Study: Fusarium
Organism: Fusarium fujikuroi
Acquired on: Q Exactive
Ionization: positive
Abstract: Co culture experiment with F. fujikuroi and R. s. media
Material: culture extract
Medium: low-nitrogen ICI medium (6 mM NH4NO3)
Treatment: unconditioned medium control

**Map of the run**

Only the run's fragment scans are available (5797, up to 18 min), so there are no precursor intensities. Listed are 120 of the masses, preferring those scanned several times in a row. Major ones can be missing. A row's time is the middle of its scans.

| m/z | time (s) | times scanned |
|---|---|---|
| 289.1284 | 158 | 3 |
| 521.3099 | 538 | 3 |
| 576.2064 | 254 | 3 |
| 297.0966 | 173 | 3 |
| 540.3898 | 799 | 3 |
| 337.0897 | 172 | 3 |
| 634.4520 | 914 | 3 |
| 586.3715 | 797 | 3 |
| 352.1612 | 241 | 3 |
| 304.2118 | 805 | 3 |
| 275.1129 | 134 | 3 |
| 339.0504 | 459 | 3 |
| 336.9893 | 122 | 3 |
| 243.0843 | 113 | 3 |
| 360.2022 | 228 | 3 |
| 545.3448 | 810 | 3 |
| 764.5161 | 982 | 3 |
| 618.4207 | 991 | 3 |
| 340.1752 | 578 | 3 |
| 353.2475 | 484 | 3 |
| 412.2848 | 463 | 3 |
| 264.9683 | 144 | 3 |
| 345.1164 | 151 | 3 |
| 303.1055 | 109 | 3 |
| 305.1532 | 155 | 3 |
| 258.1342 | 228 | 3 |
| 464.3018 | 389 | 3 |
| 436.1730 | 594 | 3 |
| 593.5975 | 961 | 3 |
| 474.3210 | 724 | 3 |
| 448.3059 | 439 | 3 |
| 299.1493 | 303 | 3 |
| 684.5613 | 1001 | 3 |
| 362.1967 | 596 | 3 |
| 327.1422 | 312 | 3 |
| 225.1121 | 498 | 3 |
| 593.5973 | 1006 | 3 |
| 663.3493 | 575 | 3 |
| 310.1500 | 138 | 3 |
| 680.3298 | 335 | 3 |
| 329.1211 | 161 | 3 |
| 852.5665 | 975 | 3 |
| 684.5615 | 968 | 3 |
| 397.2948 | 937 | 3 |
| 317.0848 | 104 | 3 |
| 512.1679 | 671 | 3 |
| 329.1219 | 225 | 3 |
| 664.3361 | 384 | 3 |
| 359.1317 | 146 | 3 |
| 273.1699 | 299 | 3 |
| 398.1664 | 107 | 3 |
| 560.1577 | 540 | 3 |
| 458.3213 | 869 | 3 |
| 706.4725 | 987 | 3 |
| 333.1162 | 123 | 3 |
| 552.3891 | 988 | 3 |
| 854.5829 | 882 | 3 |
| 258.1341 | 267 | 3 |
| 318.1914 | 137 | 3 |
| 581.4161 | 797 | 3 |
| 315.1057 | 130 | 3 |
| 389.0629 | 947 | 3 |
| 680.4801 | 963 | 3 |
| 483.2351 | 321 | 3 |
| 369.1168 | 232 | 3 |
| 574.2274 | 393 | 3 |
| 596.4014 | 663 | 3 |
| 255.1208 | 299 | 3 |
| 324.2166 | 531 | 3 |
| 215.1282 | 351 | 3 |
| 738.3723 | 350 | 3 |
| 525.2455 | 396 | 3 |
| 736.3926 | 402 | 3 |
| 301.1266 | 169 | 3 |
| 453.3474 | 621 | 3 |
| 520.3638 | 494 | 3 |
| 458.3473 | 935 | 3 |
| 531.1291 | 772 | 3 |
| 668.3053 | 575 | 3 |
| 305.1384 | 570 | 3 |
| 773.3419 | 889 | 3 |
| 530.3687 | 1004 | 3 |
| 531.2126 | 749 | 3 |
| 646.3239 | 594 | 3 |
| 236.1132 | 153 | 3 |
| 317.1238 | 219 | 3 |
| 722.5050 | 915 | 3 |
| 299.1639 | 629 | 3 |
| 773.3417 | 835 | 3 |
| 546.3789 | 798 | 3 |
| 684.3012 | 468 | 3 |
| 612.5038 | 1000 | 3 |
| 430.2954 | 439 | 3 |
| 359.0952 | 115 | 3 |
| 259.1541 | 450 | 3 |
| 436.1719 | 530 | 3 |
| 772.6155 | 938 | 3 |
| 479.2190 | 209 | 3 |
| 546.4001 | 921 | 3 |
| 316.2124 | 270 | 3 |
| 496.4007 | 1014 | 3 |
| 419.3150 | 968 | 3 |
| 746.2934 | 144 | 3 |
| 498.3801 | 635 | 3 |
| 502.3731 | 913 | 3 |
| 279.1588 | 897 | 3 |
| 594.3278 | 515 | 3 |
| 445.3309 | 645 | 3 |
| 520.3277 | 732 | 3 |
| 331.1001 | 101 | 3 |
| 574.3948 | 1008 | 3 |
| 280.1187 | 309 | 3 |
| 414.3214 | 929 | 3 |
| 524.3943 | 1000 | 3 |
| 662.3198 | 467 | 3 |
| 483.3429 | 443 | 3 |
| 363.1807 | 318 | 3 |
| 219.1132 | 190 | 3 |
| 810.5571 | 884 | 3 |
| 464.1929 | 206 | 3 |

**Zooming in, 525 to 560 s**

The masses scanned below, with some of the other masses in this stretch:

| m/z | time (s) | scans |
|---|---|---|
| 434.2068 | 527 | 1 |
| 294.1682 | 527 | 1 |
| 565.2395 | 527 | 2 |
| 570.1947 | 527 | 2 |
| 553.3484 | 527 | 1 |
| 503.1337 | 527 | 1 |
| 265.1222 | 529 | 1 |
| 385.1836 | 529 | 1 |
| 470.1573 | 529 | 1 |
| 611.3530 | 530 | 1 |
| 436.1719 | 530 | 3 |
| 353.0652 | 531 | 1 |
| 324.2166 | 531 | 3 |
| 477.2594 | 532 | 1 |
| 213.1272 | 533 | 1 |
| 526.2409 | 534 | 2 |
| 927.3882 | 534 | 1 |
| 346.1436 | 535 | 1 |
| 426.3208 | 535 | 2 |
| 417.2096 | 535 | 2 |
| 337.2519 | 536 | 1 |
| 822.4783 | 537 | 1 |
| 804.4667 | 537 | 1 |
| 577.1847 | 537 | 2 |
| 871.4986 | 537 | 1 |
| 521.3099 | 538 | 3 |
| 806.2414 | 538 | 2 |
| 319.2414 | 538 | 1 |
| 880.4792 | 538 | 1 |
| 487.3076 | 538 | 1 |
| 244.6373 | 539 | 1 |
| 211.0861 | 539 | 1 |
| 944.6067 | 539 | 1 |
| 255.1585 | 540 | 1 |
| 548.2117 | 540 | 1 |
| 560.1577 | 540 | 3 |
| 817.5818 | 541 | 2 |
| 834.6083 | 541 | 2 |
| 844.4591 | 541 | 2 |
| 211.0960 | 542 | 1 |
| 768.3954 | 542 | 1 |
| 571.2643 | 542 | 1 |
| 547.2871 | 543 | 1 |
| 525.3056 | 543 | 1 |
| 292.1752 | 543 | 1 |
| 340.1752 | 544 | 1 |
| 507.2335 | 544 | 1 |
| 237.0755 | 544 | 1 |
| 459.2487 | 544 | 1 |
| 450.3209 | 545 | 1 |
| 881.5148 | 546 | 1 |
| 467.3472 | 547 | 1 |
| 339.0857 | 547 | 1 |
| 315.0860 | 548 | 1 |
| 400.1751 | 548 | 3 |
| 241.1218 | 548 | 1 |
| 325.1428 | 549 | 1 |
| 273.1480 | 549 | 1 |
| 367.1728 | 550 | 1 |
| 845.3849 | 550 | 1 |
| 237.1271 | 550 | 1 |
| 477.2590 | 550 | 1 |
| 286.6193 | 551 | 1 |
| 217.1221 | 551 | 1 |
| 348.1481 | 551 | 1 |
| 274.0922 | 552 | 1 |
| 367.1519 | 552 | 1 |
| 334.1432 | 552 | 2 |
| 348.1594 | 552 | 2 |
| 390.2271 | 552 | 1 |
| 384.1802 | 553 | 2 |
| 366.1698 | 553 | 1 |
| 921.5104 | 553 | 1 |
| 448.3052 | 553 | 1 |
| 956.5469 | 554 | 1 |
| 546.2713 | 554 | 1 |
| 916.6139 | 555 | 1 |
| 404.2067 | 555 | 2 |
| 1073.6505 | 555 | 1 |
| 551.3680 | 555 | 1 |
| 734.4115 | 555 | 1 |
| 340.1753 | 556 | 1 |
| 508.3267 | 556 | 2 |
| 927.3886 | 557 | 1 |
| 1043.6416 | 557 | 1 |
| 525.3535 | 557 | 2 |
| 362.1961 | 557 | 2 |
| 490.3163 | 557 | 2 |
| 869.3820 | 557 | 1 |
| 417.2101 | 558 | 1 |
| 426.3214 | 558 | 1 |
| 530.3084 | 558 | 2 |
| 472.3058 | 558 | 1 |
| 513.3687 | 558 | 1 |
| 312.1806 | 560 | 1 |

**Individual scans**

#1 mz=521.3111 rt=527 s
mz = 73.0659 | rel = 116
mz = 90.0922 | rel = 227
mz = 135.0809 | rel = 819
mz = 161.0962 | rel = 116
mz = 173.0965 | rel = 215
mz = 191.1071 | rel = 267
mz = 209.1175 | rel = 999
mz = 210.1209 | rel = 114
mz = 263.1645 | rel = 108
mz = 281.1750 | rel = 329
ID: C29H45O8+; most likely C29H44O8 as [M+H]+. No structure assigned.
Peak assignments: 73.0659: C4H9O+; 135.0809: C9H11O+; 161.0962: C11H13O+; 173.0965: C12H13O+; 191.1071: C12H15O2+; 209.1175: C12H17O3+; 263.1645: C16H23O3+; 281.1750: C16H25O4+

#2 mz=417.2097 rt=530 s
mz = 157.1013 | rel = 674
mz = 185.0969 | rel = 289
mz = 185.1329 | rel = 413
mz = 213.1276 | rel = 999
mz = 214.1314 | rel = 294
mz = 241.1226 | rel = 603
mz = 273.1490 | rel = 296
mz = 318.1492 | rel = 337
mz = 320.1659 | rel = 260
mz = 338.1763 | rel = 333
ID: Reads as calcium adduct ion (CaC18H37N2O4S+).

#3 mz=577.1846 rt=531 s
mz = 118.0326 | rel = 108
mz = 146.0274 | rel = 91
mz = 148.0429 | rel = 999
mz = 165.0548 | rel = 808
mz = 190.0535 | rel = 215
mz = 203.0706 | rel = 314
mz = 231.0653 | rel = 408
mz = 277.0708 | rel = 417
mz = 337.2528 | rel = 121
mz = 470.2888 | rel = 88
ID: Tentative formulas, best first: C27H33N2O10S+ 0.11.

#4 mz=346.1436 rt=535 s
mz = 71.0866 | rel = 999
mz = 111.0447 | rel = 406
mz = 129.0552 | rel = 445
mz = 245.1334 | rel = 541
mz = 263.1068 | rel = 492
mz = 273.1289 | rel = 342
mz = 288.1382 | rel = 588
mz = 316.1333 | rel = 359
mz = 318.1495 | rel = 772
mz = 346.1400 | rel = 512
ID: Neutral losses: CO to 318.1495, CH2O to 316.1333. Tentative formulas, best first: C22H20NO3+ 0.71; C14H24N3O5S+ 0.29. If C22H20NO3+: assigned product ions: 318.1495 C21H20NO2+, 316.1333 C21H18NO2+, 288.1382 C20H18NO+, 273.1289 C20H17O+, 263.1068 C18H15O2+, 245.1334 C19H17+, 129.0552 C6H9O3+, 111.0447 C6H7O2+, 71.0866 C5H11+.

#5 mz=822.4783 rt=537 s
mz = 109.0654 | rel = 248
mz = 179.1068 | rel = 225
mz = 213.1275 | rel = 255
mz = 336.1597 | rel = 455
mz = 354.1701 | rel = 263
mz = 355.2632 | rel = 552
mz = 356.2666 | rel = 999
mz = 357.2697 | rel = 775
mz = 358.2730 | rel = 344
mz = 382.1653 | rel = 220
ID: Low-mass fragments fit 109.0654 C7H9O+.

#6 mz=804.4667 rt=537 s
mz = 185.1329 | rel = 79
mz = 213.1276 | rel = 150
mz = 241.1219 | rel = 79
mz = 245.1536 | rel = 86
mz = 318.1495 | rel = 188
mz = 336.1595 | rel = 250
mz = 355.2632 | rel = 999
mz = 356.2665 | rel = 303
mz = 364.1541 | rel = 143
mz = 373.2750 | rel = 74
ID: Not annotated.

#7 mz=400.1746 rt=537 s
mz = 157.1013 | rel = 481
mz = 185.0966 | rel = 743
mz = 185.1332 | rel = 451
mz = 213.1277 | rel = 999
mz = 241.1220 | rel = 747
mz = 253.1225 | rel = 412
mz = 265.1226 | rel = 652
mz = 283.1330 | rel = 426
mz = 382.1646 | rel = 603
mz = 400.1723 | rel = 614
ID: Neutral losses: H2O to 382.1646. Low-mass fragments fit 157.1013 C12H13+. Tentative formulas, best first: C20H27NNaO6+ 0.23.

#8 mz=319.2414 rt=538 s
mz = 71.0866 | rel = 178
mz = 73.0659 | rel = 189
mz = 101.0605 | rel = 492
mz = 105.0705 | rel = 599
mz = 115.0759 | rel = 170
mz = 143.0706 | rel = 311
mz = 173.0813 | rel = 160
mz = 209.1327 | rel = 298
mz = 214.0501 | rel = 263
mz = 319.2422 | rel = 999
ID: Low-mass fragments fit 115.0759 C6H11O2+, 105.0705 C8H9+, 101.0605 C5H9O2+, 73.0659 C4H9O+, 71.0866 C5H11+.

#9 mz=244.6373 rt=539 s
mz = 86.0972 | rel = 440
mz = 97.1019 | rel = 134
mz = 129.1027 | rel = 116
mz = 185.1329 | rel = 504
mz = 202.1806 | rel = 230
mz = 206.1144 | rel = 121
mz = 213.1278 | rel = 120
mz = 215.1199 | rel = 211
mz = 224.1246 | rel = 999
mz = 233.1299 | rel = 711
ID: Unknown.

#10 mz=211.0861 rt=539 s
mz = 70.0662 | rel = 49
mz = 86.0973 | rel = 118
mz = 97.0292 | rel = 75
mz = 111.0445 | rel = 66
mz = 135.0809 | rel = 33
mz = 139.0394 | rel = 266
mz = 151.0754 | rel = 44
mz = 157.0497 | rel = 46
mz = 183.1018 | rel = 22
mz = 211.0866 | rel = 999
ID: Ion formula probably C13H11N2O+. This spectrum alone may not be enough to confirm it.

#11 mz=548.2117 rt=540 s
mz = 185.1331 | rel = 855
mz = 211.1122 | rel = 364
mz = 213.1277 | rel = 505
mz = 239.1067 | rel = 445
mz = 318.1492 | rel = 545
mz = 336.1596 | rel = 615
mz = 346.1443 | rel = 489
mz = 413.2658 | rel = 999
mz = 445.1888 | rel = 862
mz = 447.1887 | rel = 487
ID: C27H34NO11+; most likely C27H33NO11 as [M+H]+. No structure assigned.
Peak assignments: 185.1331: C14H17+; 211.1122: C15H15O+; 213.1277: C15H17O+; 239.1067: C16H15O2+; 318.1492: C21H20NO2+; 336.1596: C21H22NO3+; 346.1443: C19H22O6+•; 445.1888: C24H29O8+

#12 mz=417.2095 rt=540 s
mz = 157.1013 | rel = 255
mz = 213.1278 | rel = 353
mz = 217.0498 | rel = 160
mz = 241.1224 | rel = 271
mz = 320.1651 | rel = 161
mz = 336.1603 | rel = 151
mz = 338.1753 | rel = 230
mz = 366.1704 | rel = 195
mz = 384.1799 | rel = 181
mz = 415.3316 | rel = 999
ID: Reads as calcium adduct ion (CaC18H37N2O4S+).

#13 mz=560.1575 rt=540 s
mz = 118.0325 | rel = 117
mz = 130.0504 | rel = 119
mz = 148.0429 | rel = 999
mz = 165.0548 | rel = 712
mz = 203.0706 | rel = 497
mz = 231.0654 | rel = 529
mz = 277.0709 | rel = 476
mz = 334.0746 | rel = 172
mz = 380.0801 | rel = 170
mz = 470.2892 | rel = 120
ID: Low-mass fragments fit 130.0504 C5H8NO3+. Tentative formulas, best first: C27H30NO10S+ 0.40.

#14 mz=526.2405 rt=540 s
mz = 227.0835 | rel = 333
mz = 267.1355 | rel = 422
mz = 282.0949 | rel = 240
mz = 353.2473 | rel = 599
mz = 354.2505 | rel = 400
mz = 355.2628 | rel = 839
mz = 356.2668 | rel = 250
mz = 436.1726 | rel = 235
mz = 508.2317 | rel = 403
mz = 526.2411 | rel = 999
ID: C27H37NNaO8+; most likely C27H37NO8 as [M+Na]+. No structure assigned.
Peak assignments: 267.1355: C16H20NaO2+; 282.0949: C11H17NNaO6+; 436.1726: C23H27NNaO6+ (C4H10O2 lost); 508.2317: C27H35NNaO7+ (H2O lost); 526.2411: C27H37NNaO8+ precursor

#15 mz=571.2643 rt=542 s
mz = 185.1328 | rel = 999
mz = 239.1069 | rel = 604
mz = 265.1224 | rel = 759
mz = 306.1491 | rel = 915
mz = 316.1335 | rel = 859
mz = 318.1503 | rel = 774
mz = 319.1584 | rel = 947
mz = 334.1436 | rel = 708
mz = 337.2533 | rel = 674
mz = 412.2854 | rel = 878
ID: Tentative formulas, best first: C30H39N2O9+ 0.09.

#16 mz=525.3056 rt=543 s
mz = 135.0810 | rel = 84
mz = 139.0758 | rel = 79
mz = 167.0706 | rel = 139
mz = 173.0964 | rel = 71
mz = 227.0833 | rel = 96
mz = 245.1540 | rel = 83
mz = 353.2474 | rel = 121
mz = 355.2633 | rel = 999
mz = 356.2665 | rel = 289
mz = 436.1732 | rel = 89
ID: Ion formula probably C28H45O9+.
Peak assignments: 135.0810: C9H11O+; 139.0758: C8H11O2+; 167.0706: C9H11O3+; 173.0964: C12H13O+; 245.1540: C16H21O2+; 355.2633: C24H35O2+

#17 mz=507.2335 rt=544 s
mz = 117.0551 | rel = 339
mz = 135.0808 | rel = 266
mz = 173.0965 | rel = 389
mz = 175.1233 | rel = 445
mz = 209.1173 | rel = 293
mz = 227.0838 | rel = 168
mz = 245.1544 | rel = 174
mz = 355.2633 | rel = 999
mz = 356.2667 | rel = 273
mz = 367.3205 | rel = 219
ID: Low-mass fragments fit 117.0551 C5H9O3+.

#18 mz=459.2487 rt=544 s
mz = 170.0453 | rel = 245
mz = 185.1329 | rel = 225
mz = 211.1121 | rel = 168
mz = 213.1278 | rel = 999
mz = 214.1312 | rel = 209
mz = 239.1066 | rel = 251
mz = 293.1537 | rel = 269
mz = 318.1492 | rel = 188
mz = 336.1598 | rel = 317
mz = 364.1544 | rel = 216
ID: C25H35N2O6+; most likely C25H31NO6 as [M+NH4]+. No structure assigned.
Peak assignments: 170.0453: C7H8NO4+; 185.1329: C14H17+; 211.1121: C15H15O+; 213.1278: C15H17O+; 239.1066: C16H15O2+; 293.1537: C20H21O2+; 318.1492: C18H22O5+•; 336.1598: C18H24O6+•; 364.1544: C22H22NO4+

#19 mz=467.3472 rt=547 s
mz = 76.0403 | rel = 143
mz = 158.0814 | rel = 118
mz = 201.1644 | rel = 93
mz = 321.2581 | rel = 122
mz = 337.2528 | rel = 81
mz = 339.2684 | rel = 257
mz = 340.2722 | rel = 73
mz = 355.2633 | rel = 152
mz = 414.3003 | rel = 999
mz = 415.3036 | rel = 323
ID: Likely Glycoursodeoxycholic acid, CC(CCC(=O)NCC(=O)O)C1CCC2C3C(O)CC4CC(O)CCC4(C)C3CCC12C or a close isomer (C26H43NO5, [M+NH4]+). Likely class: Steroids and steroid derivatives.
Peak assignments: 76.0403: C2H6NO2+; 158.0814: C7H12NO3+; 201.1644: C15H21+; 321.2581: C24H33+; 337.2528: C24H33O+; 339.2684: C24H35O+; 355.2633: C24H35O2+; 414.3003: C26H40NO3+ (2 H2O + NH3 lost)

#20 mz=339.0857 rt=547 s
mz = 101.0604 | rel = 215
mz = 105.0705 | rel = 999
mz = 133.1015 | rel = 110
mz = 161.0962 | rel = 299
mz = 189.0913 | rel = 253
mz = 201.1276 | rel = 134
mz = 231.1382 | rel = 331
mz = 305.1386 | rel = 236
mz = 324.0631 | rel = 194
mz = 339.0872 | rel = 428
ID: Ion formula probably C19H15O6+. This ion alone may not settle the call.

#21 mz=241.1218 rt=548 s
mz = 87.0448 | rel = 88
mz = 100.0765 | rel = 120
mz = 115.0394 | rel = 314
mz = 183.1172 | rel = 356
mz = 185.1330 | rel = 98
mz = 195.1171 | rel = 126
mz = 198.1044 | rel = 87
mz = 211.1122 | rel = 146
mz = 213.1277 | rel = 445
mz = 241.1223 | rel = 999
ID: The ion is C16H17O2+.
Peak assignments: 87.0448: C4H7O2+; 183.1172: C14H15+ (C2H2O2 lost); 185.1330: C14H17+ (C2O2 lost); 195.1171: C15H15+ (CH2O2 lost); 198.1044: C14H14O+•; 211.1122: C15H15O+ (CH2O lost); 213.1277: C15H17O+ (CO lost); 241.1223: C16H17O2+ precursor

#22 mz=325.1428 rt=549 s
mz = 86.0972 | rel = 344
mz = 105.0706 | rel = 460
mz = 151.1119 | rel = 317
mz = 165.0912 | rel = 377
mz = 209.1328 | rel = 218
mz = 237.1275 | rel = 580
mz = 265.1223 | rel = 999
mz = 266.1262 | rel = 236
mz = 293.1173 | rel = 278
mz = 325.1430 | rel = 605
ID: Neutral losses: CH4O to 293.1173, C2H4O2 to 265.1223. Low-mass fragments fit 105.0706 C8H9+, 86.0972 C5H12N+. Possible markers: 86.0972 (leucine or isoleucine immonium).

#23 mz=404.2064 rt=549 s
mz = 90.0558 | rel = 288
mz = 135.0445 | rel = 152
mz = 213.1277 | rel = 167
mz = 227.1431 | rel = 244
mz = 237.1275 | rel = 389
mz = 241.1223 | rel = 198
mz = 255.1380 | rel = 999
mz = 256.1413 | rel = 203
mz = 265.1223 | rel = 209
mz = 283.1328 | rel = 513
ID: C22H30NO6+; most likely C22H29NO6 as [M+H]+. No structure assigned.
Peak assignments: 90.0558: C3H8NO2+; 135.0445: C8H7O2+; 213.1277: C15H17O+; 227.1431: C16H19O+; 237.1275: C17H17O+; 241.1223: C16H17O2+; 255.1380: C17H19O2+; 283.1328: C18H19O3+

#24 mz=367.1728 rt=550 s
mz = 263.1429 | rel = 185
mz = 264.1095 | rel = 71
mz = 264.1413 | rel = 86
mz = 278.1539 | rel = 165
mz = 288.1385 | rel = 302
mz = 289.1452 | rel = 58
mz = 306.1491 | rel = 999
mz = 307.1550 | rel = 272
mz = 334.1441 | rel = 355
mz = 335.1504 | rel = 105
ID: Ion formula probably C22H24NO4+. The selected precursor is its M+1 isotope peak.

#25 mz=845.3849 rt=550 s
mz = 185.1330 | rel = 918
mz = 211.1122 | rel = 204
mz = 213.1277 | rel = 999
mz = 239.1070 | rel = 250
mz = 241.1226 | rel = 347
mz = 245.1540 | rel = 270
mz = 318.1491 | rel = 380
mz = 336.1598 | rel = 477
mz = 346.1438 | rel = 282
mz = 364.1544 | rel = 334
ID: Not annotated.

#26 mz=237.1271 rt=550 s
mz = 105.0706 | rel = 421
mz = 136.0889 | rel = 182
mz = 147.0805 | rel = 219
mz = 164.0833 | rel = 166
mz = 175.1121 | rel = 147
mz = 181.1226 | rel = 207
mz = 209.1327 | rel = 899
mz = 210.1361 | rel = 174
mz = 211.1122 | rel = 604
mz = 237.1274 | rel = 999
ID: Ion formula probably C17H17O+. May be an in-source fragment.
Peak assignments: 105.0706: C8H9+; 136.0889: C9H12O+•; 147.0805: C10H11O+ (C7H6 lost); 209.1327: C16H17+ (CO lost); 211.1122: C15H15O+ (C2H2 lost); 237.1274: C17H17O+ precursor

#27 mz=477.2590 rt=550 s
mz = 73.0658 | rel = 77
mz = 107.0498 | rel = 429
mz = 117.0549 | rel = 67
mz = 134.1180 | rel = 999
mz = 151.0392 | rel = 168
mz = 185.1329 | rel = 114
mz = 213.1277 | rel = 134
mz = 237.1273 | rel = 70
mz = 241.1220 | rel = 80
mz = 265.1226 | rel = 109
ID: Ion formula probably C28H38NaO5+. This ion alone may not settle the call. Some main peaks are unassigned, so the spectrum may be mixed.

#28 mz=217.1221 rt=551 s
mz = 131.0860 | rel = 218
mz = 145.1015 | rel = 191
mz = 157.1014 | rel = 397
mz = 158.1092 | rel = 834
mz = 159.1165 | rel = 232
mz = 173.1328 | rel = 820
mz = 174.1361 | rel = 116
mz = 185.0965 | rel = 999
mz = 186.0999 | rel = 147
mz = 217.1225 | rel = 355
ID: The ion is C14H17O2+.
Peak assignments: 131.0860: C10H11+ (C4H6O2 lost); 145.1015: C11H13+ (C3H4O2 lost); 157.1014: C12H13+ (C2H4O2 lost); 158.1092: C12H14+•; 159.1165: C12H15+ (C2H2O2 lost); 173.1328: C13H17+ (CO2 lost); 185.0965: C13H13O+ (CH4O lost); 217.1225: C14H17O2+ precursor

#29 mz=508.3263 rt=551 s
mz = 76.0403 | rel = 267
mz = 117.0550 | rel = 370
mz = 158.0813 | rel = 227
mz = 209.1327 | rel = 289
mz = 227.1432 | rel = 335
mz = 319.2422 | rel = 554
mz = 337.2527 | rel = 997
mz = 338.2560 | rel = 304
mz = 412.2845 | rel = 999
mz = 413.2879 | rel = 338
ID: C28H46NO7+; most likely C28H45NO7 as [M+H]+. No structure assigned. Likely class: Steroids and steroid derivatives.
Peak assignments: 76.0403: C2H6NO2+; 117.0550: C5H9O3+; 158.0813: C7H12NO3+; 209.1327: C16H17+; 227.1432: C16H19O+; 412.2845: C26H38NO3+

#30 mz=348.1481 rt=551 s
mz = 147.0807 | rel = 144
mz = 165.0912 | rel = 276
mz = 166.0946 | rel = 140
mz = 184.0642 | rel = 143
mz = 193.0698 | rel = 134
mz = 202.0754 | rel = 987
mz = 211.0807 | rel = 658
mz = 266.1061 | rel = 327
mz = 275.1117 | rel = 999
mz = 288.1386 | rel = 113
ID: Unknown.

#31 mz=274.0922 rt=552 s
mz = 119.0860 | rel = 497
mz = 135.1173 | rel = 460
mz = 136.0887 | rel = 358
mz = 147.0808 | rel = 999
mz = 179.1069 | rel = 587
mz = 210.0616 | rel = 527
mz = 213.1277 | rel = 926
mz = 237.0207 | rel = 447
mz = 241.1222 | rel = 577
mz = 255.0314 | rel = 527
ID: No confident match or formula.

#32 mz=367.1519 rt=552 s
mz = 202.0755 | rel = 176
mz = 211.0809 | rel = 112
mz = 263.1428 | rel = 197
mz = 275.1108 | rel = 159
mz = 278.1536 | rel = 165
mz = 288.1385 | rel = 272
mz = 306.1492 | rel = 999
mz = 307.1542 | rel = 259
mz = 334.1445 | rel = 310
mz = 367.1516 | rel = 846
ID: Ion formula probably C20H24NaO5+. A better scan would help confirm this.

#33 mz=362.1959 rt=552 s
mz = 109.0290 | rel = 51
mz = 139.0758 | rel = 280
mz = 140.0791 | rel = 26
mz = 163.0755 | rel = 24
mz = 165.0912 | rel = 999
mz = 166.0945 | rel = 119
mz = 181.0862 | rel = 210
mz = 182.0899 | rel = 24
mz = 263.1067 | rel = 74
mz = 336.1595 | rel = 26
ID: C20H28NO5+; most likely C20H24O5 as [M+NH4]+. No structure assigned.
Peak assignments: 109.0290: C6H5O2+; 139.0758: C8H11O2+; 165.0912: C10H13O2+; 181.0862: C10H13O3+; 263.1067: C18H15O2+

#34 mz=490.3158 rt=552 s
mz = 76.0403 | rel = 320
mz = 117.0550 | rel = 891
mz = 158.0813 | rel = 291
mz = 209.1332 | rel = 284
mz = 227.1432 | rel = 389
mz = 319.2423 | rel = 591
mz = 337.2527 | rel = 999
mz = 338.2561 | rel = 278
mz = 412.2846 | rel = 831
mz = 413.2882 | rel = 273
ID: Appears at about the same time as scan 29, and together they fit one molecule, C28H45NO7, as [M+H]+ there and [M+H-H2O]+ here. The ion is then C28H44NO6+.
Peak assignments: 76.0403: C2H6NO2+; 158.0813: C7H12NO3+; 209.1332: C16H17+; 227.1432: C16H19O+; 337.2527: C24H33O+; 412.2846: C26H38NO3+ (C2H6O3 lost)

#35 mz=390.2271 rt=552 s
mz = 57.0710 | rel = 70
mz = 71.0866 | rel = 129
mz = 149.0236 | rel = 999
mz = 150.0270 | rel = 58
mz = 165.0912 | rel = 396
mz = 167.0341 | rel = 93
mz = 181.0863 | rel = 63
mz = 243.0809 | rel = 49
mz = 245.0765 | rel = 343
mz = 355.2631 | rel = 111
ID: Low-mass fragments fit 71.0866 C5H11+, 57.0710 C4H9+.

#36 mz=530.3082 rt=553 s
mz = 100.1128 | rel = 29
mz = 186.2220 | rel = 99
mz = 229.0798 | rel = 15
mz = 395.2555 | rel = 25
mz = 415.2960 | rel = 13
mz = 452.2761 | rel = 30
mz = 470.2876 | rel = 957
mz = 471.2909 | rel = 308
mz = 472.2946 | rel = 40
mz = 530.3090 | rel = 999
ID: Appears at about the same time as scan 29, and the two masses fit one molecule, C28H45NO7, as [M+H]+ there and [M+Na]+ here. That would make the ion C28H45NNaO7+.
Peak assignments: 186.2220: C12H28N+; 470.2876: C26H41NNaO5+ (C2H4O2 lost); 530.3090: C28H45NNaO7+ precursor

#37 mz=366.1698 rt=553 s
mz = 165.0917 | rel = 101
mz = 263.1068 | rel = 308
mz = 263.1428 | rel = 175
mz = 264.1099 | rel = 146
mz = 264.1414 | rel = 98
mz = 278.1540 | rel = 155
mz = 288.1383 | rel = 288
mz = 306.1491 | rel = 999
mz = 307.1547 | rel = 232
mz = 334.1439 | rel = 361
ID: Ion formula probably C22H24NO4+.
Peak assignments: 165.0917: C10H13O2+; 263.1068: C18H15O2+; 263.1428: C19H19O+; 278.1540: C19H20NO+ (C3H4O3 lost); 288.1383: C20H18NO+ (C2H6O3 lost); 306.1491: C20H20NO2+ (C2H4O2 lost); 334.1439: C21H20NO3+ (CH4O lost)

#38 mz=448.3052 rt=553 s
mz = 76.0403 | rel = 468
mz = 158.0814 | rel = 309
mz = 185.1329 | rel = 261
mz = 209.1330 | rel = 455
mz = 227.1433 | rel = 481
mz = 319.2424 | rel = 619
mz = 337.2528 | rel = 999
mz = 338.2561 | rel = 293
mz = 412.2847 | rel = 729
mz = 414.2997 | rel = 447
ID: The ion is C26H42NO5+. Likely class: Steroids and steroid derivatives.
Peak assignments: 76.0403: C2H6NO2+; 158.0814: C7H12NO3+; 185.1329: C14H17+; 209.1330: C16H17+; 227.1433: C16H19O+; 319.2424: C24H31+; 337.2528: C24H33O+; 412.2847: C26H38NO3+ (2 H2O lost)

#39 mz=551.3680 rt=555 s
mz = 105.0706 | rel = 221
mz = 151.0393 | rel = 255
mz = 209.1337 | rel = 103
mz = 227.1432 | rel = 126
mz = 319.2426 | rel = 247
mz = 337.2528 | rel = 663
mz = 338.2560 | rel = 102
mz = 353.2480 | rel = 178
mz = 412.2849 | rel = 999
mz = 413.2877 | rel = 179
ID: C30H51N2O7+; most likely C30H50N2O7 as [M+H]+. No structure assigned.
Peak assignments: 105.0706: C8H9+; 151.0393: C8H7O3+; 209.1337: C16H17+; 227.1432: C16H19O+; 412.2849: C23H40O6+•
Chance of each structure for C30H50N2O7 [M+H]+: CC(CCC(=O)NCC(=O)O)C1CCC2C3C(O)CC4CC(O)CCC4(C)C3CC(NC(C)(C)C(=O)O)C12C: 0.12; CC(C)NC(=O)OC1CCC2(C)C(C1)CC(O)C1C2CC(O)C2(C)C(C(C)CCC(=O)NCC(=O)O)CCC12: 0.03; not listed: 0.85

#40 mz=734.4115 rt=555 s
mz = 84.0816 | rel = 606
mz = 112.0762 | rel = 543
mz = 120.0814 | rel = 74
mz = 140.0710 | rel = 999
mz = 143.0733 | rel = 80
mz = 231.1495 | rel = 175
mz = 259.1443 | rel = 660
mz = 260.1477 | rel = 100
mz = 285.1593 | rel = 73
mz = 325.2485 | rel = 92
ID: Ion formula probably C40H56N5O8+.
Peak assignments: 84.0816: C5H10N+; 112.0762: C6H10NO+; 120.0814: C8H10N+; 140.0710: C7H10NO2+; 231.1495: C14H19N2O+; 259.1443: C15H19N2O2+; 325.2485: C18H33N2O3+

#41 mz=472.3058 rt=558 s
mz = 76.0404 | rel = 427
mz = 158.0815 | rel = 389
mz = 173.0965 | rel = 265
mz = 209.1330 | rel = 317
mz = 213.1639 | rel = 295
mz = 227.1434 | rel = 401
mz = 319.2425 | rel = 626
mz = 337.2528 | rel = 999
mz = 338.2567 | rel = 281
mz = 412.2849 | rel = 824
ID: Appears at about the same time as scan 29, and together they fit one molecule, C28H45NO7, as [M+H]+ there and [M+H-2H2O]+ here. The ion is then C28H42NO5+.
Peak assignments: 76.0404: C2H6NO2+; 158.0815: C7H12NO3+; 173.0965: C12H13O+; 209.1330: C16H17+; 213.1639: C16H21+; 227.1434: C16H19O+; 319.2425: C24H31+; 337.2528: C24H33O+; 412.2849: C26H38NO3+ (C2H4O2 lost)

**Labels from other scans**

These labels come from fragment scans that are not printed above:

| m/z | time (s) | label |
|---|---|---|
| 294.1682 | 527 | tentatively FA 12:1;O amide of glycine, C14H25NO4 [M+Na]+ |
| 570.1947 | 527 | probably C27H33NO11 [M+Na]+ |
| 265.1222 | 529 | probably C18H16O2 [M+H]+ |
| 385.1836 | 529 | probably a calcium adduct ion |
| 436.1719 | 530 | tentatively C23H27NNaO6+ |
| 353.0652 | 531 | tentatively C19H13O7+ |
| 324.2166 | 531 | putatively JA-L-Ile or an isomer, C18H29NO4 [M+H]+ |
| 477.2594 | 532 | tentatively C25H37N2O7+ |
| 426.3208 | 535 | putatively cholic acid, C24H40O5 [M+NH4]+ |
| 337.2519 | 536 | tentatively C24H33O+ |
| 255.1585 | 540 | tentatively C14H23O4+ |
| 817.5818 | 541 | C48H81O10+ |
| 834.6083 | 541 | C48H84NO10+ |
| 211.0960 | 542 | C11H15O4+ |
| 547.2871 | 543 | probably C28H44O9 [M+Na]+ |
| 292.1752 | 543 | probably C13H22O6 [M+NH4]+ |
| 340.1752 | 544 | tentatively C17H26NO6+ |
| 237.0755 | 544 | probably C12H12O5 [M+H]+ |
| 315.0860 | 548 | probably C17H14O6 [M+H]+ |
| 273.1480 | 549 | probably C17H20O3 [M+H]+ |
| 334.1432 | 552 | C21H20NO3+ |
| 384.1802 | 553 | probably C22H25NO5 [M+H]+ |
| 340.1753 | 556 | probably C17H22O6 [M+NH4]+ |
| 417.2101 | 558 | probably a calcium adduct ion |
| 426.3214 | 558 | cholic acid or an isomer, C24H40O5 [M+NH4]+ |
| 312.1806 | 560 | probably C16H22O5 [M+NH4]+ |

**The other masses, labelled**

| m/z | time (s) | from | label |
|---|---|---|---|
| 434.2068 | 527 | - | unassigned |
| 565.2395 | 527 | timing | probably [M+NH4]+ of the molecule that gives 570.1947 (C27H33NO11) |
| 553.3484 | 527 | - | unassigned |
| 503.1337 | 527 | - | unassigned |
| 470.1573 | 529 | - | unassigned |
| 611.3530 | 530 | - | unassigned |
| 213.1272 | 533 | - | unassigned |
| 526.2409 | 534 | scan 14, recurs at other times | probably C27H37NO8 [M+Na]+ (perhaps background, or a peak's tail) |
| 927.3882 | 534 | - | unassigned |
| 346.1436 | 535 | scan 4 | unassigned |
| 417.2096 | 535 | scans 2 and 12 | probably a calcium adduct ion |
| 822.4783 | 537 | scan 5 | unassigned |
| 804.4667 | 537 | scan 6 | unassigned |
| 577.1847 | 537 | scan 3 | unassigned |
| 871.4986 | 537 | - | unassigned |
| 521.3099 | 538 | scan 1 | probably C29H44O8 [M+H]+ |
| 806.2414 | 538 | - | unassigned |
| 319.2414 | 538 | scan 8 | unassigned |
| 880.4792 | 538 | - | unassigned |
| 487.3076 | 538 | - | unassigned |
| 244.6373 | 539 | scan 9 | unassigned |
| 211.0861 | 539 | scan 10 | tentatively C13H11N2O+ |
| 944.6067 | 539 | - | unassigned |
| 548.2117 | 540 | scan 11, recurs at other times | probably C27H33NO11 [M+H]+ (perhaps background, or a peak's tail) |
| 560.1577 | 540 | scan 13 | unassigned |
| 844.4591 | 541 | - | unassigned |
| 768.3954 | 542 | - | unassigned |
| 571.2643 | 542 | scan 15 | unassigned |
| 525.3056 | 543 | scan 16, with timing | probably [M+H]+ of the molecule that gives 547.2871 (C28H44O9) |
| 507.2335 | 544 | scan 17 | unassigned |
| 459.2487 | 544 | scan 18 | probably C25H31NO6 [M+NH4]+ |
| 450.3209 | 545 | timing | probably [M+H]+ of the molecule that gives 467.3472 (likely Glycoursodeoxycholic acid or an isomer) |
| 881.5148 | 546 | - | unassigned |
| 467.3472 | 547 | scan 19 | likely Glycoursodeoxycholic acid or an isomer, C26H43NO5 [M+NH4]+ |
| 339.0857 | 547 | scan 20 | tentatively C19H15O6+ |
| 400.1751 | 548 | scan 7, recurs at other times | unassigned (perhaps background, or a peak's tail) |
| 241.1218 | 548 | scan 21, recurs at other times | C16H17O2+ (perhaps background, or a peak's tail) |
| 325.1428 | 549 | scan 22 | unassigned |
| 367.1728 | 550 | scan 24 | perhaps an isotope peak of C22H24NO4+ |
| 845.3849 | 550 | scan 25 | unassigned |
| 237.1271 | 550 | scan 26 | tentatively C17H17O+ |
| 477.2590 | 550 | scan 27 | tentatively C28H38NaO5+ (the spectrum may be mixed) |
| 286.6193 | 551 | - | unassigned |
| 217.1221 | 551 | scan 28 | C14H17O2+ |
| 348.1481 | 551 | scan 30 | unassigned |
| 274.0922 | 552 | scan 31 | unassigned |
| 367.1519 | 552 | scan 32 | tentatively C20H24NaO5+ |
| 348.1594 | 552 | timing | probably [M+H-2H2O]+ of the molecule that gives 384.1802 (C22H25NO5) |
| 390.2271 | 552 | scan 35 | unassigned |
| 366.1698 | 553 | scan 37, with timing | probably [M+H-H2O]+ of the molecule that gives 384.1802 (C22H25NO5) |
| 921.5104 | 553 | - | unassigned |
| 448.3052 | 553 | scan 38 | C26H42NO5+ |
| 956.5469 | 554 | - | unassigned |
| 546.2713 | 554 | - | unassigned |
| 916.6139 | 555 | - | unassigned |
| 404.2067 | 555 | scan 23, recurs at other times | probably C22H29NO6 [M+H]+ (perhaps background, or a peak's tail) |
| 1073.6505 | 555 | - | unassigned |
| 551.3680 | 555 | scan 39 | probably C30H50N2O7 [M+H]+ |
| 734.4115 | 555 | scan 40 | tentatively C40H56N5O8+ |
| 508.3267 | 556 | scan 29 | probably C28H45NO7 [M+H]+ |
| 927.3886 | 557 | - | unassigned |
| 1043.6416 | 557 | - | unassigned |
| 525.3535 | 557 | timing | probably [M+NH4]+ of the molecule that gives 508.3267 (C28H45NO7) |
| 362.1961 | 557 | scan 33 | probably C20H24O5 [M+NH4]+ |
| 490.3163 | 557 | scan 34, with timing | probably [M+H-H2O]+ of the molecule that gives 508.3267 (C28H45NO7) |
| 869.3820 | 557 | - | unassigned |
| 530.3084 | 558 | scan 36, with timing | probably [M+Na]+ of the molecule that gives 508.3267 (C28H45NO7) |
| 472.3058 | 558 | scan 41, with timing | probably [M+H-2H2O]+ of the molecule that gives 508.3267 (C28H45NO7) |
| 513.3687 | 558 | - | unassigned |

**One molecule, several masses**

- At 527 s, 2 masses probably come from one molecule, C27H33NO11: 570.1947 [M+Na]+ and 565.2395 [M+NH4]+.
- At 543 s, 2 masses probably come from one molecule, C28H44O9: 547.2871 [M+Na]+ and 525.3056 [M+H]+.
- At 547 s, 2 masses probably come from one molecule, likely Glycoursodeoxycholic acid or an isomer (C26H43NO5): 467.3472 [M+NH4]+ and 450.3209 [M+H]+.
- At 553 s, 3 masses probably come from one molecule, C22H25NO5: 384.1802 [M+H]+, 366.1698 [M+H-H2O]+ and 348.1594 [M+H-2H2O]+.
- At 556 s, 5 masses probably come from one molecule, C28H45NO7: 508.3267 [M+H]+, 530.3084 [M+Na]+, 525.3535 [M+NH4]+, 490.3163 [M+H-H2O]+ and 472.3058 [M+H-2H2O]+.